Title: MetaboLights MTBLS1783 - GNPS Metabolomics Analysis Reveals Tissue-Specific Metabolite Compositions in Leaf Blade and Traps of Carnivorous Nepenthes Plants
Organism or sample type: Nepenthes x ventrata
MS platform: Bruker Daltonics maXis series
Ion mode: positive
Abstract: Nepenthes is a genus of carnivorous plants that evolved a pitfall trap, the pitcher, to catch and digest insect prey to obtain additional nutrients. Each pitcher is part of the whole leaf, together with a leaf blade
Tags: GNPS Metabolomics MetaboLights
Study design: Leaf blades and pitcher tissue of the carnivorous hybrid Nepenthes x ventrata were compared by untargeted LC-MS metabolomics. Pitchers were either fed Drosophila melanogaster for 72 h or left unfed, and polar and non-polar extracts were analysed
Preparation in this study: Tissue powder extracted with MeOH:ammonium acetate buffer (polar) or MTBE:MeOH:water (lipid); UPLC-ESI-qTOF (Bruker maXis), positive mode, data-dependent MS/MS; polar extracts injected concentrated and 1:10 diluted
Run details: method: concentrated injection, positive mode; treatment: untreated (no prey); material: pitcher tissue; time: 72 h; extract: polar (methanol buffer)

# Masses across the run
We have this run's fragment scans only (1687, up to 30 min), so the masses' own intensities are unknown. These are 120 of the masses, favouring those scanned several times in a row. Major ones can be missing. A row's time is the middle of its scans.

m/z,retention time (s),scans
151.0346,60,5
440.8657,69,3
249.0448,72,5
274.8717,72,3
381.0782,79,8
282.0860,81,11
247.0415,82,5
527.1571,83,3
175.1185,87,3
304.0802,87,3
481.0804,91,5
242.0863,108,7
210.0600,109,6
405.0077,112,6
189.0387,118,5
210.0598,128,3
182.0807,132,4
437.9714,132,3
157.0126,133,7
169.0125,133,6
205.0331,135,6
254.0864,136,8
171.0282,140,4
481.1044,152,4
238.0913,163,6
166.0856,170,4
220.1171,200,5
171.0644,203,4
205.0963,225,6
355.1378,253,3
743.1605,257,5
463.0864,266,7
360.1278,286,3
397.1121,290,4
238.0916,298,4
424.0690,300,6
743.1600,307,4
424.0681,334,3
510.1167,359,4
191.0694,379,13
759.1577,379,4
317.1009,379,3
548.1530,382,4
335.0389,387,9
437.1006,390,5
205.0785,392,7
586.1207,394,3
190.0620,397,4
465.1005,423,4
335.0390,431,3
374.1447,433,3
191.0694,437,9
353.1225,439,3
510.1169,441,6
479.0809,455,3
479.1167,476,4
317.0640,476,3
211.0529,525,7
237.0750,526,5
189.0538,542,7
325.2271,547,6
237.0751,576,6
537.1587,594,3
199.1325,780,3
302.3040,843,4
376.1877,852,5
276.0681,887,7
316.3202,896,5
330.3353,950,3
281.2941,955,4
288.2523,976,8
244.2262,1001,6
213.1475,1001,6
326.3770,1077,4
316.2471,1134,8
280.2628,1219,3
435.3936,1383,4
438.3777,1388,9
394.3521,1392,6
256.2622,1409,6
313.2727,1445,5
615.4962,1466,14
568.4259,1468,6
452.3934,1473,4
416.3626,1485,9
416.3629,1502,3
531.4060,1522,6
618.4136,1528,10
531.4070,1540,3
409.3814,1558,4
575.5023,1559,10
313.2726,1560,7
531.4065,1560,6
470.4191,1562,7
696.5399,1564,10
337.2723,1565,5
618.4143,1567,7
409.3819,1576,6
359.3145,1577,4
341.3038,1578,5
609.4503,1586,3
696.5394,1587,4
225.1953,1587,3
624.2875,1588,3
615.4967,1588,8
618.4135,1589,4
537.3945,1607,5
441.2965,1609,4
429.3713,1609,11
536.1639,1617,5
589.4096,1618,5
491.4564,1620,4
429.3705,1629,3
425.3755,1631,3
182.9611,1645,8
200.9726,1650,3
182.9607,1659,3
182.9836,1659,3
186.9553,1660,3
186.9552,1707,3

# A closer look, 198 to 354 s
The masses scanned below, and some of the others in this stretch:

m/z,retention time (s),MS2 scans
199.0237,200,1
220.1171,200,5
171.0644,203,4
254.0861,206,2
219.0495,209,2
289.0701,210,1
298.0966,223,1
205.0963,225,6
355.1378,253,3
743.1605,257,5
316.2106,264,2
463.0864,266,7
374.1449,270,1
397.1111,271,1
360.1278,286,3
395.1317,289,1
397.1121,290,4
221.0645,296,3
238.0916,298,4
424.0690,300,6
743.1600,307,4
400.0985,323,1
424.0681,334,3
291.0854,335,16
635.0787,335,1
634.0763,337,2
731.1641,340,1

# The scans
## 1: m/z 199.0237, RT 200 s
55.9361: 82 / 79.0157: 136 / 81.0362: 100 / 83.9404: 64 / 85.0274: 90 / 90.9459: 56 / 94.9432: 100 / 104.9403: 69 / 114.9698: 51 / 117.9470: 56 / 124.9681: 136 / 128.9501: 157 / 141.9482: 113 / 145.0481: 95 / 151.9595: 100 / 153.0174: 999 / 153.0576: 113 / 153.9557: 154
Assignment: Ion formula probably C8H7O6+. Some main peaks are unassigned, so the spectrum may be mixed.

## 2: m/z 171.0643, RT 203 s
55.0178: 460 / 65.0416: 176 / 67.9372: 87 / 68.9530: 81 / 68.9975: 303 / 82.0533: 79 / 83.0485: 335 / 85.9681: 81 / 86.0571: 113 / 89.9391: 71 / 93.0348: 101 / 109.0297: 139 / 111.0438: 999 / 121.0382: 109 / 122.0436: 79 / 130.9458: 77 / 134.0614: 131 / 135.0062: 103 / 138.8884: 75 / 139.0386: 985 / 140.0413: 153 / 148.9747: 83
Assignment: C8H11O4+; most likely C8H10O4 as [M+H]+. No structure assigned. A better scan would help confirm this.
Annotated peaks:
  55.0178 C3H3O+
  68.9975 C3HO2+
  83.0485 C5H7O+ (C3H4O3 lost)
  111.0438 C6H7O2+ (C2H4O2 lost)
  139.0386 C7H7O3+ (CH4O lost)

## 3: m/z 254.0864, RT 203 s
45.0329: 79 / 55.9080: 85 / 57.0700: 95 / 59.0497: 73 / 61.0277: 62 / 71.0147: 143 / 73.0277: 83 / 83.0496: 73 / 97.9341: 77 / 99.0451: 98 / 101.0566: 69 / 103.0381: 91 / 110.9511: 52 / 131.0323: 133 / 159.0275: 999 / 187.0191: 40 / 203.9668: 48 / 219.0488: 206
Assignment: Ion formula probably C8H16NO8+. A better scan would help confirm this.
Annotated peaks:
  45.0329 C2H5O+
  57.0700 C4H9+
  59.0497 C3H7O+
  61.0277 C2H5O2+
  73.0277 C3H5O2+
  83.0496 C5H7O+
  103.0381 C4H7O3+
  159.0275 C6H7O5+
  219.0488 C8H11O7+ (H2O + NH3 lost)

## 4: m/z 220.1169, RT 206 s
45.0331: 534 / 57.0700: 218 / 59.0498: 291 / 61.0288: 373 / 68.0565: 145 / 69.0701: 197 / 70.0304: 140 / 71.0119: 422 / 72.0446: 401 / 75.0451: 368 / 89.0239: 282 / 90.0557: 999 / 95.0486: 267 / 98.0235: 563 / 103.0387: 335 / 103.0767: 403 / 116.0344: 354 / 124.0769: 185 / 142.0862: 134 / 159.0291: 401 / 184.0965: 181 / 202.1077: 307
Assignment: Likely pantothenic acid, CC(C)(CO)C(O)C(=O)NCCC(=O)O (C9H17NO5, [M+H]+).
Chance of each structure for C9H17NO5 [M+H]+:
  pantothenic acid, CC(C)(CO)C(O)C(=O)NCCC(=O)O, p=0.78
  3-[(2,4-dihydroxy-4-methylpentanoyl)amino]propanoic acid, CC(C)(O)CC(O)C(=O)NCCC(=O)O, p=0.06
  not listed, p=0.16
Annotated peaks:
  45.0331 C2H5O+
  57.0700 C4H9+
  59.0498 C3H7O+
  61.0288 C2H5O2+
  69.0701 C5H9+
  71.0119 C3H3O2+
  72.0446 C3H6NO+
  75.0451 C3H7O2+
  89.0239 C3H5O3+
  90.0557 C3H8NO2+
  95.0486 C6H7O+
  98.0235 C4H4NO2+
  103.0387 C4H7O3+
  116.0344 C4H6NO3+
  142.0862 C7H12NO2+ (C2H6O3 lost)
  184.0965 C9H14NO3+ (2 H2O lost)
  202.1077 C9H16NO4+ (H2O lost)

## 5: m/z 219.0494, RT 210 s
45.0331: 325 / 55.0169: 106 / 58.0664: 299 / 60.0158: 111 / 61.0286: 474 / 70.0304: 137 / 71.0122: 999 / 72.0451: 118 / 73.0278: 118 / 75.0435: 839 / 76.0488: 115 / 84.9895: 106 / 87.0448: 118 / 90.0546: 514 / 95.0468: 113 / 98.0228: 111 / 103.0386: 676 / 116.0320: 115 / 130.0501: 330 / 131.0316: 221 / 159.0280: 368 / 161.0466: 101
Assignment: C8H11O7+; most likely C8H10O7 as [M+H]+. No structure assigned.
Annotated peaks:
  45.0331 C2H5O+
  55.0169 C3H3O+
  61.0286 C2H5O2+
  71.0122 C3H3O2+
  73.0278 C3H5O2+
  75.0435 C3H7O2+
  87.0448 C4H7O2+
  103.0386 C4H7O3+
  159.0280 C6H7O5+ (C2H4O2 lost)

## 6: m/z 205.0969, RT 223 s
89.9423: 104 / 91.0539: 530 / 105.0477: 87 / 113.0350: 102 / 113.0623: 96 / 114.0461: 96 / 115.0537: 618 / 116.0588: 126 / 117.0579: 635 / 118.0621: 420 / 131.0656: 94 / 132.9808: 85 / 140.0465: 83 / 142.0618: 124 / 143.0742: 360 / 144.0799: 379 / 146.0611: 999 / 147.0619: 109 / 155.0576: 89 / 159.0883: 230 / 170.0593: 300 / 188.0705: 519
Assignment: Likely Tryptophan, NC(Cc1c[nH]c2ccccc12)C(=O)O (C11H12N2O2, [M+H]+). Likely class: Indoles and derivatives.
Chance of each structure for C11H12N2O2 [M+H]+:
  Tryptophan, NC(Cc1c[nH]c2ccccc12)C(=O)O, p=0.81
  not listed, p=0.19
Annotated peaks:
  91.0539 C7H7+
  113.0350 C4H5N2O2+ (C7H8 lost)
  115.0537 C9H7+ (C2H6N2O2 lost)
  117.0579 C8H7N+•
  144.0799 C10H10N+ (CH3NO2 lost)
  170.0593 C11H8NO+ (H2O + NH3 lost)
  188.0705 C11H10NO2+ (NH3 lost)

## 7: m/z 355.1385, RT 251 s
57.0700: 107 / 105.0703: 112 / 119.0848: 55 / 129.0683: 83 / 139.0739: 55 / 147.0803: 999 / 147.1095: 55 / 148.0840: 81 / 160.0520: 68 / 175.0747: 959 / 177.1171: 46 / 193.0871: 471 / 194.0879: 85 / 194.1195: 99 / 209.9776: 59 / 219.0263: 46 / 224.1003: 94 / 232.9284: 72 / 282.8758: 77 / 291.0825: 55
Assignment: C17H23O8+; most likely C17H22O8 as [M+H]+. No structure assigned.
Chance of each structure for C17H22O8 [M+H]+:
  CC1CC(=O)c2c(O)cccc2C1OC1OC(CO)C(O)C(O)C1O, p=0.10
  Cc1ccc(OC2OC(CO)C(O)C(O)C2O)c2c1CC(C)OC2=O (in silico), p=0.03
  not listed, p=0.87
Annotated peaks:
  57.0700 C4H9+
  105.0703 C8H9+
  119.0848 C9H11+
  129.0683 C10H9+
  139.0739 C8H11O2+
  147.0803 C10H11O+
  175.0747 C11H11O2+

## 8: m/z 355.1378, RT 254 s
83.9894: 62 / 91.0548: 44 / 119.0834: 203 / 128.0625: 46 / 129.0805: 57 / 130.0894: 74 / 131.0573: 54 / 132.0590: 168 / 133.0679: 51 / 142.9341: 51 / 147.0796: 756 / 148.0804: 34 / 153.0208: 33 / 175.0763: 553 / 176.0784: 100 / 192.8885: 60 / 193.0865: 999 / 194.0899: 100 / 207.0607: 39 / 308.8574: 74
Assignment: Precursor loses C6H10O5 to 193.0865, C6H12O6 to 175.0763.

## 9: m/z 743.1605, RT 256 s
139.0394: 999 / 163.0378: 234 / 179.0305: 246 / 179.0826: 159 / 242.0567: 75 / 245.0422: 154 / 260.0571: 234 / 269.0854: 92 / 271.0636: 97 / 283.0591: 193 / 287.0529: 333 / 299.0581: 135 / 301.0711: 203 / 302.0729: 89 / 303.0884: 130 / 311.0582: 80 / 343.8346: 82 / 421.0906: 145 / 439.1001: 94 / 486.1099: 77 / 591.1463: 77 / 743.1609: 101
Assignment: Ion formula probably C35H35O16S+. A better scan would help confirm this.
Annotated peaks:
  139.0394 C7H7O3+
  163.0378 C9H7O3+
  303.0884 C13H19O6S+
  591.1463 C31H27O12+
  743.1609 C35H35O16S+ precursor

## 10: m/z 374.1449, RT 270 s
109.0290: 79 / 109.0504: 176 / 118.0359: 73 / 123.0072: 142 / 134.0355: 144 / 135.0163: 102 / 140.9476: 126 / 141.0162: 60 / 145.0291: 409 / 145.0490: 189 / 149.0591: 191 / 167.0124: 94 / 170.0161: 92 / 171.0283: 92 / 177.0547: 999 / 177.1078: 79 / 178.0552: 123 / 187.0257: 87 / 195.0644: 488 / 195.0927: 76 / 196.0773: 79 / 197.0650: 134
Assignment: Ion formula probably C16H24NO9+.
Annotated peaks:
  109.0290 C6H5O2+
  109.0504 C3H9O4+
  134.0355 C8H6O2+•
  145.0291 C9H5O2+
  145.0490 C6H9O4+
  149.0591 C9H9O2+
  171.0283 C7H7O5+
  177.0547 C10H9O3+
  195.0644 C10H11O4+
  197.0650 C6H13O7+

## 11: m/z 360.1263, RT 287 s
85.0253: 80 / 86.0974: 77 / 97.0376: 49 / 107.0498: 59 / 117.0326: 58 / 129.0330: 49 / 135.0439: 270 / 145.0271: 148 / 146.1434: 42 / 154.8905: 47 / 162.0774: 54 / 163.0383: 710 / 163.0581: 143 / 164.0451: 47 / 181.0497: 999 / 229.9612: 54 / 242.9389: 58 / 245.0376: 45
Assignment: Likely Glucocaffeic acid, O=C(O)C=Cc1ccc(OC2OC(CO)C(O)C(O)C2O)c(O)c1 or a close isomer (C15H18O9, [M+NH4]+). Likely class: Organooxygen compounds.
Chance of each structure for C15H18O9 [M+NH4]+:
  Glucocaffeic acid, O=C(O)C=Cc1ccc(OC2OC(CO)C(O)C(O)C2O)c(O)c1, p=0.22
  Caffeic acid 3-glucoside, O=C(O)C=Cc1ccc(O)c(OC2OC(CO)C(O)C(O)C2O)c1, p=0.21
  Caffeic acid hexoside, O=C(C=Cc1ccc(O)c(O)c1)OC1OC(CO)C(O)C(O)C1O, p=0.11
  not listed, p=0.46
Annotated peaks:
  107.0498 C7H7O+
  117.0326 C8H5O+
  129.0330 C9H5O+
  135.0439 C8H7O2+
  145.0271 C9H5O2+
  163.0383 C9H7O3+
  181.0497 C9H9O4+

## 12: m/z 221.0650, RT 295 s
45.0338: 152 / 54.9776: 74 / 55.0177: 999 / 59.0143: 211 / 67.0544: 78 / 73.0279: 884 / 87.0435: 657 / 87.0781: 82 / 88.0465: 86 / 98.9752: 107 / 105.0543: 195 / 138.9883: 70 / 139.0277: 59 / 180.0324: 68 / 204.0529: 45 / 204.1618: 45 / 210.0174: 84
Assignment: C8H13O7+; most likely C8H12O7 as [M+H]+. No structure assigned.
Annotated peaks:
  45.0338 C2H5O+
  55.0177 C3H3O+
  67.0544 C5H7+
  73.0279 C3H5O2+
  87.0435 C4H7O2+
  105.0543 C4H9O3+

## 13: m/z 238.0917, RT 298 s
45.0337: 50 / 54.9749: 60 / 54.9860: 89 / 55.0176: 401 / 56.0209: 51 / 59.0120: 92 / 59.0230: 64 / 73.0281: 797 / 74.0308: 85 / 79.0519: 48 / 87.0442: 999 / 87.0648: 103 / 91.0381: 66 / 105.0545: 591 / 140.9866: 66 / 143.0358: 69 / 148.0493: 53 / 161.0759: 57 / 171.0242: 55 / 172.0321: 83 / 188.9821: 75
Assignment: Elutes with scan 12, and together they fit one molecule, C8H12O7, as [M+H]+ there and [M+NH4]+ here. That would make the ion C8H16NO7+.
Annotated peaks:
  45.0337 C2H5O+
  55.0176 C3H3O+
  59.0120 C2H3O2+
  73.0281 C3H5O2+
  87.0442 C4H7O2+
  91.0381 C3H7O3+
  105.0545 C4H9O3+

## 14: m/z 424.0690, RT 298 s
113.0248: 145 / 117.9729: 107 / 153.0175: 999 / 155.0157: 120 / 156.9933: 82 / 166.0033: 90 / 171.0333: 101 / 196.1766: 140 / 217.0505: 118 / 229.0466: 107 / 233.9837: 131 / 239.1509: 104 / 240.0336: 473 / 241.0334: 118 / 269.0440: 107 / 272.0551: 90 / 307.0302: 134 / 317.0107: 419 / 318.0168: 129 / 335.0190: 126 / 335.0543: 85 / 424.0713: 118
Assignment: C18H18NO9S+; most likely C18H17NO9S as [M+H]+. No structure assigned. A better scan would help confirm this.
Chance of each structure for C18H17NO9S [M+H]+:
  NC(CSc1c(C2Oc3cc(O)cc(O)c3C(=O)C2O)ccc(O)c1O)C(=O)O (in silico), p=0.10
  NC(CSc1cc(C2Oc3cc(O)cc(O)c3C(=O)C2O)cc(O)c1O)C(=O)O (in silico), p=0.03
  not listed, p=0.87
Annotated peaks:
  153.0175 C7H5O4+
  155.0157 C7H7O2S+
  171.0333 C7H9NO2S+•
  217.0505 C12H9O4+
  241.0334 C10H9O7+
  269.0440 C15H9O5+
  272.0551 C14H10NO5+
  317.0107 C15H9O6S+
  335.0190 C15H11O7S+ (C3H7NO2 lost)
  424.0713 C18H18NO9S+ precursor

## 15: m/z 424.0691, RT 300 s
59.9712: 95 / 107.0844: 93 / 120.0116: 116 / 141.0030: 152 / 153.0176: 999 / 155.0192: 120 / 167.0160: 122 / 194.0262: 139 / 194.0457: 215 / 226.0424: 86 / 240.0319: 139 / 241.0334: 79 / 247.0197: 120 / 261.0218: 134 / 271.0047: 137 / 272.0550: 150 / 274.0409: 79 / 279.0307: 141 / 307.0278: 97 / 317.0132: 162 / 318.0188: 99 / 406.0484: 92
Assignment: C18H18NO9S+; most likely C18H17NO9S as [M+H]+. No structure assigned. A better scan would help confirm this.
Chance of each structure for C18H17NO9S [M+H]+:
  NC(CSc1c(C2Oc3cc(O)cc(O)c3C(=O)C2O)ccc(O)c1O)C(=O)O (in silico), p=0.10
  NC(CSc1cc(C2Oc3cc(O)cc(O)c3C(=O)C2O)cc(O)c1O)C(=O)O (in silico), p=0.03
  not listed, p=0.87
Annotated peaks:
  107.0844 C8H11+
  120.0116 C3H6NO2S+
  153.0176 C7H5O4+
  167.0160 C8H7O2S+
  194.0262 C9H8NO2S+
  194.0457 C9H8NO4+
  240.0319 C10H10NO4S+
  241.0334 C10H9O7+
  272.0550 C14H10NO5+
  279.0307 C13H11O5S+
  307.0278 C14H11O6S+

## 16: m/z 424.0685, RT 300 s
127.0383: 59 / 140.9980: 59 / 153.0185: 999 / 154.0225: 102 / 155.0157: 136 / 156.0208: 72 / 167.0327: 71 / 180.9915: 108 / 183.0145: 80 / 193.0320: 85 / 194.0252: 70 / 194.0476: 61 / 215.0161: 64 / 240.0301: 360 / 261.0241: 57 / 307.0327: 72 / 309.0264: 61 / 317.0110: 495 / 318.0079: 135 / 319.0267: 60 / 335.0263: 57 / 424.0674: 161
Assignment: C18H18NO9S+; most likely C18H17NO9S as [M+H]+. No structure assigned.
Chance of each structure for C18H17NO9S [M+H]+:
  NC(CSc1c(C2Oc3cc(O)cc(O)c3C(=O)C2O)ccc(O)c1O)C(=O)O (in silico), p=0.11
  NC(CSc1cc(C2Oc3cc(O)cc(O)c3C(=O)C2O)cc(O)c1O)C(=O)O (in silico), p=0.03
  not listed, p=0.86
Annotated peaks:
  127.0383 C6H7O3+
  153.0185 C7H5O4+
  155.0157 C7H7O2S+
  167.0327 C8H7O4+
  183.0145 C4H7O8+
  193.0320 C10H9O2S+
  194.0252 C9H8NO2S+
  194.0476 C6H12NO4S+
  215.0161 C12H7O2S+
  261.0241 C9H9O9+
  309.0264 C10H13O9S+
  317.0110 C15H9O6S+
  318.0079 C14H8NO6S+
  319.0267 C15H11O6S+
  424.0674 C18H18NO9S+ precursor

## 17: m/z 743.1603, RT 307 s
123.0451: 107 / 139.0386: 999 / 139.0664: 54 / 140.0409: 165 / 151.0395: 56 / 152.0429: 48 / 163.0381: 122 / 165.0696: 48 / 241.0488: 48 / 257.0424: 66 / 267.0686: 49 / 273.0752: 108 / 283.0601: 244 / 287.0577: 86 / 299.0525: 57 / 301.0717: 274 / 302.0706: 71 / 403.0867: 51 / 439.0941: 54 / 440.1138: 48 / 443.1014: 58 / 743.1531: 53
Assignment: Ion formula probably C36H32NaO16+. A better scan would help confirm this.
Annotated peaks:
  139.0386 C7H7O3+
  151.0395 C8H7O3+
  163.0381 C9H7O3+
  165.0696 C13H9+
  241.0488 C14H9O4+
  273.0752 C15H13O5+
  283.0601 C16H11O5+
  301.0717 C16H13O6+
  439.0941 C28H16NaO4+
  743.1531 C36H32NaO16+ precursor

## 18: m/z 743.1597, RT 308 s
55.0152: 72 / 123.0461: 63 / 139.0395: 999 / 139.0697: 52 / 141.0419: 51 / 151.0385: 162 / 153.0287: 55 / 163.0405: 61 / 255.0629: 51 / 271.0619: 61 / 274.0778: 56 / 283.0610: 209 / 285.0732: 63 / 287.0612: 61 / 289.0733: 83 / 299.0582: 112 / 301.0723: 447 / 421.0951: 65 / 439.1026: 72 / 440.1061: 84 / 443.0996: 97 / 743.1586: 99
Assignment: Ion formula probably C35H35O16S+. A better scan would help confirm this.
Annotated peaks:
  123.0461 C4H11O2S+
  139.0395 C7H7O3+
  151.0385 C8H7O3+
  255.0629 C15H11O4+
  271.0619 C12H15O5S+
  287.0612 C8H15O11+
  289.0733 C12H17O6S+
  301.0723 C13H17O6S+
  743.1586 C35H35O16S+ precursor

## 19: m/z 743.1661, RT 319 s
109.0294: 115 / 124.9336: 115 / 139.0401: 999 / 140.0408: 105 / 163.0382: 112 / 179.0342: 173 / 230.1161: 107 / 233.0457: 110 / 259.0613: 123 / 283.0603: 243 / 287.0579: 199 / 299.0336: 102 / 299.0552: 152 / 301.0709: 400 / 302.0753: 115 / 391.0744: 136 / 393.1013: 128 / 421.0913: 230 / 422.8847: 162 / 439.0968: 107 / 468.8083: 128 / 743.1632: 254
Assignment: Ion formula probably C35H35O16S+. A better scan would help confirm this.
Annotated peaks:
  163.0382 C9H7O3+
  179.0342 C9H7O4+
  283.0603 C16H11O5+
  299.0552 C16H11O6+
  439.0968 C27H19O4S+
  743.1632 C35H35O16S+ precursor

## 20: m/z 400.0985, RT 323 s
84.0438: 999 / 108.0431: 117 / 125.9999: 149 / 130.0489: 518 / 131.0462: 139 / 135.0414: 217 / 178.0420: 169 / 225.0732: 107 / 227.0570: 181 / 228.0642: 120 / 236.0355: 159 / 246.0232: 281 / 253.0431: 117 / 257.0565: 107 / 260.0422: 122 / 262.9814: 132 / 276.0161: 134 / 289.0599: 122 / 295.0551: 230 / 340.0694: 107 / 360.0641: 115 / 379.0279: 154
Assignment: Small ions: 84.0438 C4H6NO+. Commonly read as 84.0438 (glutamate or glutamine fragment), though other structures fit.

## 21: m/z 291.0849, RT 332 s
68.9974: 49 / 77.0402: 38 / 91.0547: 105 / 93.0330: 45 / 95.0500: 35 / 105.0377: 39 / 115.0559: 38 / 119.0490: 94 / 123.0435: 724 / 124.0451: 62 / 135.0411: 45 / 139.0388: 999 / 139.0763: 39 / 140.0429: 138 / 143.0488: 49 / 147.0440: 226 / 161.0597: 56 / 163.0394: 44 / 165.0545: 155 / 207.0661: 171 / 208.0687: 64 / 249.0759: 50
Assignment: Tentative: epicatechin (C15H14O6, [M+H]+), Oc1cc(O)c2c(c1)OC(c1ccc(O)c(O)c1)C(O)C2, or a close isomer. Could also be 3`,4,4`,5,7-Pentahydroxyflavan (Oc1cc(O)c2c(c1)OC(c1ccc(O)c(O)c1)CC2O). Class: Flavonoids.
Annotated peaks:
  68.9974 C3HO2+
  91.0547 C7H7+
  93.0330 C6H5O+
  95.0500 C6H7O+
  119.0490 C8H7O+
  123.0435 C7H7O2+
  139.0388 C7H7O3+
  143.0488 C10H7O+
  147.0440 C9H7O2+
  161.0597 C10H9O2+
  163.0394 C9H7O3+
  165.0545 C9H9O3+
  207.0661 C11H11O4+ (C4H4O2 lost)
  249.0759 C13H13O5+ (C2H2O lost)

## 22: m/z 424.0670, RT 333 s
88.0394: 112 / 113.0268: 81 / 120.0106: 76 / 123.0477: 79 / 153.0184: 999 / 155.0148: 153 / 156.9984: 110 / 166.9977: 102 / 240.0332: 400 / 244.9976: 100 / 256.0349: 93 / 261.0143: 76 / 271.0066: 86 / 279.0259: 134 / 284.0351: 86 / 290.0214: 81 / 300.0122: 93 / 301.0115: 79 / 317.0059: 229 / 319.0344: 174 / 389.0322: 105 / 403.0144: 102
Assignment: C18H18NO9S+; most likely C18H17NO9S as [M+H]+. No structure assigned. A better scan would help confirm this.
Annotated peaks:
  88.0394 C3H6NO2+
  120.0106 C3H6NO2S+
  123.0477 C4H11O2S+
  153.0184 C7H5O4+
  155.0148 C7H7O2S+
  244.9976 C8H7NO6S+•
  284.0351 C15H10NO3S+
  319.0344 C11H13NO8S+•
  389.0322 C18H13O8S+ (H2O + NH3 lost)

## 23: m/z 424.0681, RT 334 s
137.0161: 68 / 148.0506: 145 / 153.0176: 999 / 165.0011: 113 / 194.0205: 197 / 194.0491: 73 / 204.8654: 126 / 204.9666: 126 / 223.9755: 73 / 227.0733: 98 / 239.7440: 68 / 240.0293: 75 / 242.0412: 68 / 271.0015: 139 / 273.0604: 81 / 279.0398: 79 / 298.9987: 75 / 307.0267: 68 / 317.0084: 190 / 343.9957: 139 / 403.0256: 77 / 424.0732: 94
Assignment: C18H18NO9S+; most likely C18H17NO9S as [M+H]+. No structure assigned. A better scan would help confirm this.
Chance of each structure for C18H17NO9S [M+H]+:
  NC(CSc1c(C2Oc3cc(O)cc(O)c3C(=O)C2O)ccc(O)c1O)C(=O)O (in silico), p=0.10
  NC(CSc1cc(C2Oc3cc(O)cc(O)c3C(=O)C2O)cc(O)c1O)C(=O)O (in silico), p=0.03
  not listed, p=0.87
Annotated peaks:
  148.0506 C9H8O2+•
  153.0176 C7H5O4+
  165.0011 C8H5O2S+
  194.0205 C9H6O5+•
  194.0491 C6H12NO4S+
  204.9666 C5H3NO6S+•
  273.0604 C11H13O8+
  307.0267 C14H11O6S+
  317.0084 C15H9O6S+
  424.0732 C18H18NO9S+ precursor

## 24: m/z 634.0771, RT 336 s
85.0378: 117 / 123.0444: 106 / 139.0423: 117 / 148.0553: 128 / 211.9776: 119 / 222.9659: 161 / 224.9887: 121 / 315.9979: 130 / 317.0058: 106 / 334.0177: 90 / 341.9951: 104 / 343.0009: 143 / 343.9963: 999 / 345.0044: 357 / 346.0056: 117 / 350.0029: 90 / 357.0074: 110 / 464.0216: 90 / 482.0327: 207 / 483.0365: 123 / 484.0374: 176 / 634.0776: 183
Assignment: Small ions: 123.0444 C7H7O2+.

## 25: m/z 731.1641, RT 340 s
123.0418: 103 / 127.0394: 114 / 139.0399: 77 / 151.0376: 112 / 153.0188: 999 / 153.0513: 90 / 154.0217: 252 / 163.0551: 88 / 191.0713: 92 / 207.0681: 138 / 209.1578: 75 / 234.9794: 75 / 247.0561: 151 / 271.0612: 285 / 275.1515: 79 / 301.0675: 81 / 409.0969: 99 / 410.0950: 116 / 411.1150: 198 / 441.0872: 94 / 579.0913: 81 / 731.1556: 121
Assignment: Ion formula probably C30H35O21+.
Annotated peaks:
  127.0394 C6H7O3+
  151.0376 C8H7O3+
  153.0188 C7H5O4+
  163.0551 C13H7+
  271.0612 C15H11O5+
  301.0675 C16H13O6+
  409.0969 C15H21O13+
  411.1150 C15H23O13+
  441.0872 C15H21O15+

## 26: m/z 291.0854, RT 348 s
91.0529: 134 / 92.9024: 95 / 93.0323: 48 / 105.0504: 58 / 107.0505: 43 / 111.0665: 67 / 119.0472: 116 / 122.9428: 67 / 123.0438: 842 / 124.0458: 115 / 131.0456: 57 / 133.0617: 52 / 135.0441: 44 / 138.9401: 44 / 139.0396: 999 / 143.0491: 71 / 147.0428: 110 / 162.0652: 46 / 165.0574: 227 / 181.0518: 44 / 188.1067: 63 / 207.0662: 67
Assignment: Likely epicatechin, Oc1cc(O)c2c(c1)OC(c1ccc(O)c(O)c1)C(O)C2 or a close isomer (C15H14O6, [M+H]+). A better scan would help confirm this.
Chance of each structure for C15H14O6 [M+H]+:
  epicatechin, Oc1cc(O)c2c(c1)OC(c1ccc(O)c(O)c1)C(O)C2, p=0.32
  3`,4,4`,5,7-Pentahydroxyflavan, Oc1cc(O)c2c(c1)OC(c1ccc(O)c(O)c1)CC2O, p=0.08
  not listed, p=0.60
Annotated peaks:
  91.0529 C7H7+
  93.0323 C6H5O+
  123.0438 C7H7O2+
  135.0441 C8H7O2+
  139.0396 C7H7O3+
  143.0491 C10H7O+
  147.0428 C9H7O2+
  207.0662 C11H11O4+ (C4H4O2 lost)

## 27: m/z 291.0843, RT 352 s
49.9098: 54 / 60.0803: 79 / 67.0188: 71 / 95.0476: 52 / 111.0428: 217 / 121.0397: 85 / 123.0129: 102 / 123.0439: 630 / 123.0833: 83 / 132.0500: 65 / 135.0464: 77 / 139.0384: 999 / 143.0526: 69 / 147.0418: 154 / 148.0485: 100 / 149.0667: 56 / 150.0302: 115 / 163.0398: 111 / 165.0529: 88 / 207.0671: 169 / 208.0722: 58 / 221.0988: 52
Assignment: Likely epicatechin, Oc1cc(O)c2c(c1)OC(c1ccc(O)c(O)c1)C(O)C2 (C15H14O6, [M+H]+). Likely class: Flavonoids.
Chance of each structure for C15H14O6 [M+H]+:
  epicatechin, Oc1cc(O)c2c(c1)OC(c1ccc(O)c(O)c1)C(O)C2, p=0.78
  not listed, p=0.22
Annotated peaks:
  67.0188 C4H3O+
  111.0428 C6H7O2+
  123.0439 C7H7O2+
  139.0384 C7H7O3+
  150.0302 C8H6O3+•
  163.0398 C9H7O3+
  165.0529 C9H9O3+

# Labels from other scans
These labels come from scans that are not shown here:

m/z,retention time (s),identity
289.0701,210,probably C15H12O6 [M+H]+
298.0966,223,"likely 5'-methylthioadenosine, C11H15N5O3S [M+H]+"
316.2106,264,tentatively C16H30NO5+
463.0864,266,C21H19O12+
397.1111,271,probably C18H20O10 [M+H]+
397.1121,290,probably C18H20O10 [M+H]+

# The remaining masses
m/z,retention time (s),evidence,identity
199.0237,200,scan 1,tentatively C8H7O6+ (the spectrum may be mixed)
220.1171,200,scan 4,"likely pantothenic acid, C9H17NO5 [M+H]+"
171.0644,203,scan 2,probably C8H10O4 [M+H]+
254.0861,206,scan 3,tentatively C8H16NO8+
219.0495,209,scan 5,probably C8H10O7 [M+H]+
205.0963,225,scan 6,"likely Tryptophan, C11H12N2O2 [M+H]+"
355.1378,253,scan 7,probably C17H22O8 [M+H]+
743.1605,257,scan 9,tentatively C35H35O16S+
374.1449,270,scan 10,tentatively C16H24NO9+
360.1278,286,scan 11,"likely Glucocaffeic acid or an isomer, C15H18O9 [M+NH4]+"
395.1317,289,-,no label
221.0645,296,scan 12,probably C8H12O7 [M+H]+
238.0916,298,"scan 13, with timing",probably [M+NH4]+ of the molecule that gives 221.0645 (C8H12O7)
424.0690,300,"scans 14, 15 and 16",probably C18H17NO9S [M+H]+
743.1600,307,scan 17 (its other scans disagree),tentatively C36H32NaO16+
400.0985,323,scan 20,no label
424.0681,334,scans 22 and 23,probably C18H17NO9S [M+H]+
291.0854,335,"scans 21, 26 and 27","likely epicatechin or an isomer, C15H14O6 [M+H]+"
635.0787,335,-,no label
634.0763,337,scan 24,no label
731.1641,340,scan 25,tentatively C30H35O21+

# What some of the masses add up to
- At 296 s, 2 masses probably come from one molecule, C8H12O7: 221.0645 [M+H]+ and 238.0916 [M+NH4]+.